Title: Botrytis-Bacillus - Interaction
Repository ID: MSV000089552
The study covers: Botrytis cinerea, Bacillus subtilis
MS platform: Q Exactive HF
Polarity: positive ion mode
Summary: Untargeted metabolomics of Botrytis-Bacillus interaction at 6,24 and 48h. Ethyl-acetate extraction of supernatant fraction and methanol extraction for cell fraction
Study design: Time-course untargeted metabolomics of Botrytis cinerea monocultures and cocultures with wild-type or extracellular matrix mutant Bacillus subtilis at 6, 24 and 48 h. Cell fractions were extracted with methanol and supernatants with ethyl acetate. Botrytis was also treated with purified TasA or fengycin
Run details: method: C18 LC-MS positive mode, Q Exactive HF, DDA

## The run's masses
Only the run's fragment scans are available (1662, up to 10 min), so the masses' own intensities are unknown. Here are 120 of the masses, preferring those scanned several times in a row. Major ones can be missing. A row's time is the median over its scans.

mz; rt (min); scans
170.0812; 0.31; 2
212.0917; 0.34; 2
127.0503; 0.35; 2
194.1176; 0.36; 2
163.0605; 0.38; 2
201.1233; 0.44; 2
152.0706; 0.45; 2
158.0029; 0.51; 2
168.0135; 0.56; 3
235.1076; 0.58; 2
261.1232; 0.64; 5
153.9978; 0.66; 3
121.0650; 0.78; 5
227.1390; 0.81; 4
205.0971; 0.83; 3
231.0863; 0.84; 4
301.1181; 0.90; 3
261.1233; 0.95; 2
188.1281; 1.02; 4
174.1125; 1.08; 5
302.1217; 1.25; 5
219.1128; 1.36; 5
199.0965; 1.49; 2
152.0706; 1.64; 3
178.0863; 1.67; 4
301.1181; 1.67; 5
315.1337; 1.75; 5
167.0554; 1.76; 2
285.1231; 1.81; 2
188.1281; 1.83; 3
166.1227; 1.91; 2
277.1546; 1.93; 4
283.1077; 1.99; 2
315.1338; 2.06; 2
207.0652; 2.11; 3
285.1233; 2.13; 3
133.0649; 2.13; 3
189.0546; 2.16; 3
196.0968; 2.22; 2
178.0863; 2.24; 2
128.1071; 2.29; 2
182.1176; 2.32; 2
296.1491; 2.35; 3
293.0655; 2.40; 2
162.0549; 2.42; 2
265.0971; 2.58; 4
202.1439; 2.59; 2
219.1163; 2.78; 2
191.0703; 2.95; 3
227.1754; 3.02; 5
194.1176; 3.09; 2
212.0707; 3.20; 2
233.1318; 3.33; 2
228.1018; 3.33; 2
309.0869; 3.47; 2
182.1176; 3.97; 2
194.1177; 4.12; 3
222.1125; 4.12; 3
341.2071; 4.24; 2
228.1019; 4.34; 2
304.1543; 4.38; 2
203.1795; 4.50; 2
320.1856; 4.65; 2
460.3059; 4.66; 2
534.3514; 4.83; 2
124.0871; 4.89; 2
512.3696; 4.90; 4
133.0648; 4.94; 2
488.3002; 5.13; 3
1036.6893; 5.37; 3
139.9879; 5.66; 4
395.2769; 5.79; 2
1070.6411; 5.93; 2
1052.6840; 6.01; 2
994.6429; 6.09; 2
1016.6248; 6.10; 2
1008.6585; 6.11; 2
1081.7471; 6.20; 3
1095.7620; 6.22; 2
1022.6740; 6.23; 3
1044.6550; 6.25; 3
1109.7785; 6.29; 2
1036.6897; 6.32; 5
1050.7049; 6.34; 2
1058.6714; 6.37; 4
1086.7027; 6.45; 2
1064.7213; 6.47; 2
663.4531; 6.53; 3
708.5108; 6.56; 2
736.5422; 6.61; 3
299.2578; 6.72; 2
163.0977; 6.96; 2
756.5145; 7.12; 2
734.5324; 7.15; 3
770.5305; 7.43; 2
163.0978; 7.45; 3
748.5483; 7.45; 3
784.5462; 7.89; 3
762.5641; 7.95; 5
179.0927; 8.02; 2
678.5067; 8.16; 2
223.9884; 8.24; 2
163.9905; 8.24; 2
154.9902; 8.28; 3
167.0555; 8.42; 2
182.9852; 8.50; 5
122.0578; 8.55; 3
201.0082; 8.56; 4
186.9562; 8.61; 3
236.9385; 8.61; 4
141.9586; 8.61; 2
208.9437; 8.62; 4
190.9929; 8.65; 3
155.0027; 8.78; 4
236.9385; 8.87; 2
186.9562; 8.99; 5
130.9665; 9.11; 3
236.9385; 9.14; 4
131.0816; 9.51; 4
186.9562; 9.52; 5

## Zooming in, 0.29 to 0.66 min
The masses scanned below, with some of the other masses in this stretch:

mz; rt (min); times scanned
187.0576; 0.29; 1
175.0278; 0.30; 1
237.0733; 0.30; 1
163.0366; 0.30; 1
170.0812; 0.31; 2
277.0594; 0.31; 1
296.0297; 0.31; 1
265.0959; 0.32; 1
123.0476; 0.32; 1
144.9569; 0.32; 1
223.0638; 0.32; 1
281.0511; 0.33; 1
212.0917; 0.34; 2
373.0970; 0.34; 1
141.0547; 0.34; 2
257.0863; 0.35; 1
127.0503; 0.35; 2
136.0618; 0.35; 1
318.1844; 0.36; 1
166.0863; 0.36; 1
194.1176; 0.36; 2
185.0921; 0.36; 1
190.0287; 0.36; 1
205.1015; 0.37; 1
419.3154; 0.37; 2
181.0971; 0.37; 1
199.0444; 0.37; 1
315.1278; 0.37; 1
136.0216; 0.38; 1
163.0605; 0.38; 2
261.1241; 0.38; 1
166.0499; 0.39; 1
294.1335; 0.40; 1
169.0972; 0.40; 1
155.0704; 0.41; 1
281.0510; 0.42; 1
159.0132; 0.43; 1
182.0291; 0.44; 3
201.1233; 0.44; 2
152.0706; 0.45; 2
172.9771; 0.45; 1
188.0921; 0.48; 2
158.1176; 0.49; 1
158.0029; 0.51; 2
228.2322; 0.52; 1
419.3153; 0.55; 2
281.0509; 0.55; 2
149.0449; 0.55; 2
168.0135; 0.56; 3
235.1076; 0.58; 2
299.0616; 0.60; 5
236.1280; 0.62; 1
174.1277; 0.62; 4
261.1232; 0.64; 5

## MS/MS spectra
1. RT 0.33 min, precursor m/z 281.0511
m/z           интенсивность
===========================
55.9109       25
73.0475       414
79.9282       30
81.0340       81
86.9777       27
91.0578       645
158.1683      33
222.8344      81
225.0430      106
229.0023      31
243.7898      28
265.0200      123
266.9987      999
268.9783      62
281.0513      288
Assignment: Reads as siloxane background ion. Estimated probability 0.95.

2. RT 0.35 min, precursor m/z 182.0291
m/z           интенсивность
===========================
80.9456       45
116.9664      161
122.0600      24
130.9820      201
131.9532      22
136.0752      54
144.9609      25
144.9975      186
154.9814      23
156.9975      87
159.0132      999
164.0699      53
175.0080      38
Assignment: Reads as inorganic or metal-containing ion. This scan alone may not settle the call. Estimated probability 0.78.

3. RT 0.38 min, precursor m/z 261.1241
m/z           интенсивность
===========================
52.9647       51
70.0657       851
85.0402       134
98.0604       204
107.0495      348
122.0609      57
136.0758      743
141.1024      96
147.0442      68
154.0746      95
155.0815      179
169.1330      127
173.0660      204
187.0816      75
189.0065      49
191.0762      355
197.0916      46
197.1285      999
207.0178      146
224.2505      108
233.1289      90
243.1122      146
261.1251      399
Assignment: cyclo(tyrosyl-prolyl), O=C1NC(Cc2ccc(O)cc2)C(=O)N2CCCC12 or a close isomer (C14H16N2O3, [M+H]+). Estimated probability 0.94. Class: Carboxylic acids and derivatives.

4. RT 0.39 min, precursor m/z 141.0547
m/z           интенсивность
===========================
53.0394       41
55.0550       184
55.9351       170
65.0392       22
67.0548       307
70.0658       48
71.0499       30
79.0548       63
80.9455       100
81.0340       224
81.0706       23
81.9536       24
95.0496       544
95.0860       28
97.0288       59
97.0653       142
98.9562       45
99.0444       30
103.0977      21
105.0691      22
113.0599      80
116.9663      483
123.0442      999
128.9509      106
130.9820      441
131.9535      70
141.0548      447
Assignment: Neutral losses: H2O to 123.0442, CH2O2 to 95.0496, C2H4O2 to 81.0340, C2H2O3 to 67.0548. C7H9O3+; most likely C7H8O3 as [M+H]+. No structure assigned. Estimated probability 0.86.
Ranked candidates for C7H8O3 [M+H]+: 1-acetyl-3-oxabicyclo[3.1.0]hexan-2-one, CC(=O)C12CC1COC2=O, p=0.08 | 4-(2-oxopropyl)-2H-furan-5-one, CC(=O)CC1=CCOC1=O, p=0.05 | 2-(2-oxopropyl)-2H-furan-5-one, CC(=O)CC1C=CC(=O)O1, p=0.05 | other, p=0.82

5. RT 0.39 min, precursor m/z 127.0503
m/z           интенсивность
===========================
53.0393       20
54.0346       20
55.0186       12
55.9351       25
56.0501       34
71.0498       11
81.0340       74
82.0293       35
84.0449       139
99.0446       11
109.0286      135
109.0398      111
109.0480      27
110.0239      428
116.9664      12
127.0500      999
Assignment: Neutral losses: NH3 to 110.0239, H2O to 109.0398, HNCO to 84.0449. [M+H]+ of C5H6N2O2, probably Thymine, Cc1cnc(O)nc1O. Estimated probability 0.89. Class: Diazines.
Ranked candidates for C5H6N2O2 [M+H]+: Thymine, Cc1cnc(O)nc1O, p=0.89 | other, p=0.11

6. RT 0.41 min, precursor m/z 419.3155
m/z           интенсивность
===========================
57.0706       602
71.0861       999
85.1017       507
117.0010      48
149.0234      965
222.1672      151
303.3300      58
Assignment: C26H43O4+; most likely C26H42O4 as [M+H]+. No structure assigned. Estimated probability 0.97. Class: Benzene and substituted derivatives.

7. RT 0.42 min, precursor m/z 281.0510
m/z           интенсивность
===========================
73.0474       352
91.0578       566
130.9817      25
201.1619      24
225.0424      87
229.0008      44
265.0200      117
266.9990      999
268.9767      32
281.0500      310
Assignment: Reads as siloxane background ion. Estimated probability 0.95.

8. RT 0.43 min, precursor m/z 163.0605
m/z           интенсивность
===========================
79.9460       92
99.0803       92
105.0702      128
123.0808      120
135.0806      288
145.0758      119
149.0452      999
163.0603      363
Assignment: Reads as siloxane background ion. Estimated probability 0.95.

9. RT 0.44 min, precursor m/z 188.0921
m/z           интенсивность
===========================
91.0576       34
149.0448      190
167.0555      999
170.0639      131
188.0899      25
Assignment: Reads as siloxane background ion. Estimated probability 0.95.

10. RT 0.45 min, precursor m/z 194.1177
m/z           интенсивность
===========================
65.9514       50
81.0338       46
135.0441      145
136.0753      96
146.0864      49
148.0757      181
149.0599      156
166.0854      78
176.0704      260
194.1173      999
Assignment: Neutral losses: C2H7N to 149.0599, C2H6O to 148.0757, C3H9N to 135.0441. Composition C11H16NO2+; not identified further. Estimated probability 0.99.
Ranked candidates: Dioxethedrin, CCNC(C)C(O)c1ccc(O)c(O)c1 as [M+H-H2O]+, p=0.29 | Ethyl 2-(ethylamino)benzoate, CCNc1ccccc1C(=O)OCC as [M+H]+, p=0.05 | ethyl 2-methoxy-3-methylbenzenecarboximidate, CCOC(=N)c1cccc(C)c1OC as [M+H]+, p=0.03 | other, p=0.63

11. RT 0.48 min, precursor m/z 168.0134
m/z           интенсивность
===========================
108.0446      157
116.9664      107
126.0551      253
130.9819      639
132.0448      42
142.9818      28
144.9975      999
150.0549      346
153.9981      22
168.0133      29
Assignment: Reads as inorganic or metal-containing ion. This scan alone may not settle the call. Estimated probability 0.78.

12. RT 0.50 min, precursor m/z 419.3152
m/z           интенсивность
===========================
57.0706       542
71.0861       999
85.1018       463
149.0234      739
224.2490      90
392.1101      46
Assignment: C26H43O4+; most likely C26H42O4 as [M+H]+. No structure assigned. Estimated probability 0.97. Class: Benzene and substituted derivatives.

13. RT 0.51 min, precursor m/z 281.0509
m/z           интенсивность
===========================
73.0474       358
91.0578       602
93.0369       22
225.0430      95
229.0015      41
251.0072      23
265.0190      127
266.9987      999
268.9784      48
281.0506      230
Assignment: Reads as siloxane background ion. Estimated probability 0.95.

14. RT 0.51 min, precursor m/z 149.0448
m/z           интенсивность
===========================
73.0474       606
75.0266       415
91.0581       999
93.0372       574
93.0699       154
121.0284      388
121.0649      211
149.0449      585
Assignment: No annotation.

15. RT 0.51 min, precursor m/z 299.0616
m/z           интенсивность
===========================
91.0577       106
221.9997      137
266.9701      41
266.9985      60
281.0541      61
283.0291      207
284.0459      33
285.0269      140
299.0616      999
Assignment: Reads as metal adduct ion. Estimated probability 0.52.

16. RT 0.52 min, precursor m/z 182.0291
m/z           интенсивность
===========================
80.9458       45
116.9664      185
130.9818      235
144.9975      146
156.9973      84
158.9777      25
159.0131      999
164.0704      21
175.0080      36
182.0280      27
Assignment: Reads as inorganic or metal-containing ion. This scan alone may not settle the call. Estimated probability 0.78.

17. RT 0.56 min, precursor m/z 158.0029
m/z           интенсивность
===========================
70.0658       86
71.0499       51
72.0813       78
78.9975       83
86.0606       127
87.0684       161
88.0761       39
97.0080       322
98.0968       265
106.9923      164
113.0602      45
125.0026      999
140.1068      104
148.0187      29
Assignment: Unknown.

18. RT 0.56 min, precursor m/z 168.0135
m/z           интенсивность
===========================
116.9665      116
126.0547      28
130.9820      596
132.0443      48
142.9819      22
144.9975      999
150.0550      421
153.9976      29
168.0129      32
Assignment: Reads as inorganic or metal-containing ion. This scan alone may not settle the call. Estimated probability 0.78.

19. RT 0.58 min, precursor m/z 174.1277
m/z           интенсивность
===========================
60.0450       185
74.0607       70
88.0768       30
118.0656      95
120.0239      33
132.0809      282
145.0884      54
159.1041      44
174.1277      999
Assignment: Neutral losses: C3H6 to 132.0809, C4H8 to 118.0656. Tentatively 2,2,4-Trimethyl-1,2-dihydroquinoline, CC1=CC(C)(C)Nc2ccccc21 (C12H15N, [M+H]+). Estimated probability 0.62.
Ranked candidates for C12H15N [M+H]+: 2,2,4-Trimethyl-1,2-dihydroquinoline, CC1=CC(C)(C)Nc2ccccc21, p=0.62 | 8-propyl-3,4-dihydroquinoline, CCCc1cccc2c1N=CCC2, p=0.04 | other, p=0.34

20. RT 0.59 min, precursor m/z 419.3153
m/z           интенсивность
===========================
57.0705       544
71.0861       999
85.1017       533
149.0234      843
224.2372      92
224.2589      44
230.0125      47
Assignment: C26H43O4+; most likely C26H42O4 as [M+H]+. No structure assigned. Estimated probability 0.98. Class: Benzene and substituted derivatives.

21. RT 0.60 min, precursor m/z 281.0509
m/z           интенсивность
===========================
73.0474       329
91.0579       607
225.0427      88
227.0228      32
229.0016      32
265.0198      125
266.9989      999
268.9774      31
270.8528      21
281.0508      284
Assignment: Reads as siloxane background ion. Estimated probability 0.95.

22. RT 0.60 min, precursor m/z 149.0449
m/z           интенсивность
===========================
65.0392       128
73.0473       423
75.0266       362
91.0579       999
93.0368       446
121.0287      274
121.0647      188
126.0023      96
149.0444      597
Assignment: Unknown.

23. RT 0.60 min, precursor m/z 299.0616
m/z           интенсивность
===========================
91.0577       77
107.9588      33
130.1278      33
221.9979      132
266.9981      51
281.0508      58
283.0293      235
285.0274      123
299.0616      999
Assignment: Reads as metal adduct ion. Estimated probability 0.52.

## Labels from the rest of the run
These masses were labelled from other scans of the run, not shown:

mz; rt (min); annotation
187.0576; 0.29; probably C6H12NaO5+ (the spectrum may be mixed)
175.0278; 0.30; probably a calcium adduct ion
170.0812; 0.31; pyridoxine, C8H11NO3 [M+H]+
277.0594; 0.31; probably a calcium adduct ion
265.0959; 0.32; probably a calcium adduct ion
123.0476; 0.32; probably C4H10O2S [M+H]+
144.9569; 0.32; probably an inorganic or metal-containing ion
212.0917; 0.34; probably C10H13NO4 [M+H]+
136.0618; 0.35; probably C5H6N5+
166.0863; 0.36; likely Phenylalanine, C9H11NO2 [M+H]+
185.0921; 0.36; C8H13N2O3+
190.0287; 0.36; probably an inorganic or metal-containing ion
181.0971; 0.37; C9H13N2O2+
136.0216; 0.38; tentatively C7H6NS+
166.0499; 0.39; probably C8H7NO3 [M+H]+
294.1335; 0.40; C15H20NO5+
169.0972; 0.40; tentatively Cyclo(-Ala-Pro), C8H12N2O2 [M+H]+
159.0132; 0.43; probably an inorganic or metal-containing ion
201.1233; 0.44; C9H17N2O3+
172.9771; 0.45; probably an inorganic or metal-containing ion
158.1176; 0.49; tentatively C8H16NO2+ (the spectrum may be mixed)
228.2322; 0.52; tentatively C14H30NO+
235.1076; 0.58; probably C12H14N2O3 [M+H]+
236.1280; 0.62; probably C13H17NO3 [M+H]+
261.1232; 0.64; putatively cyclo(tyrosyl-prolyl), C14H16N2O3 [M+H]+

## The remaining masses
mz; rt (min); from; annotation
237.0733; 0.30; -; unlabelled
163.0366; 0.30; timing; probably [M+Na]+ of the molecule that gives 141.0547 (C7H8O3)
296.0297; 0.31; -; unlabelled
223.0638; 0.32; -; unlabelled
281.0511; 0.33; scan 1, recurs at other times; probably a siloxane background ion (perhaps background, or a peak's tail)
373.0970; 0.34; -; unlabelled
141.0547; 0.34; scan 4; probably C7H8O3 [M+H]+
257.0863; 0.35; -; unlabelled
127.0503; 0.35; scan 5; likely Thymine, C5H6N2O2 [M+H]+
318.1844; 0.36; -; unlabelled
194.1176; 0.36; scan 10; C11H16NO2+
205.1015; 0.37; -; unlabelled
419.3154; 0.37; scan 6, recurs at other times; probably C26H42O4 [M+H]+ (perhaps background, or a peak's tail)
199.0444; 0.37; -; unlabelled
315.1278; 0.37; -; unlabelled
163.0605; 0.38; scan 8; probably a siloxane background ion
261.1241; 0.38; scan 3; cyclo(tyrosyl-prolyl) or an isomer, C14H16N2O3 [M+H]+
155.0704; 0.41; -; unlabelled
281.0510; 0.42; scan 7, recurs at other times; probably a siloxane background ion (perhaps background, or a peak's tail)
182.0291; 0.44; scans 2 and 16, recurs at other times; probably an inorganic or metal-containing ion (perhaps background, or a peak's tail)
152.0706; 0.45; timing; probably [M+H-NH3]+ of the molecule that gives 169.0972 (tentatively Cyclo(-Ala-Pro))
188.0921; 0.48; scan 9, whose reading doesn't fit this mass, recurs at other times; unlabelled (perhaps background, or a peak's tail)
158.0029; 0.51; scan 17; unlabelled
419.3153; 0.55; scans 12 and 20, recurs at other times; probably C26H42O4 [M+H]+ (perhaps background, or a peak's tail)
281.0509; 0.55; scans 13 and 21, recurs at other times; probably a siloxane background ion (perhaps background, or a peak's tail)
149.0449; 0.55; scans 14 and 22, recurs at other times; unlabelled (perhaps background, or a peak's tail)
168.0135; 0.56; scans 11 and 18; probably an inorganic or metal-containing ion
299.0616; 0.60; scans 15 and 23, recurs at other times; probably a metal adduct ion (perhaps background, or a peak's tail)
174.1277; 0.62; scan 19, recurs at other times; tentatively 2,2,4-Trimethyl-1,2-dihydroquinoline, C12H15N [M+H]+, usually a lab contaminant (perhaps background, or a peak's tail)

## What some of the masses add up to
- At 0.34 min, 2 masses probably come from one molecule, C7H8O3: 141.0547 [M+H]+ and 163.0366 [M+Na]+.
- At 0.40 min, 2 masses probably come from one molecule, tentatively Cyclo(-Ala-Pro) (C8H12N2O2): 169.0972 [M+H]+ and 152.0706 [M+H-NH3]+.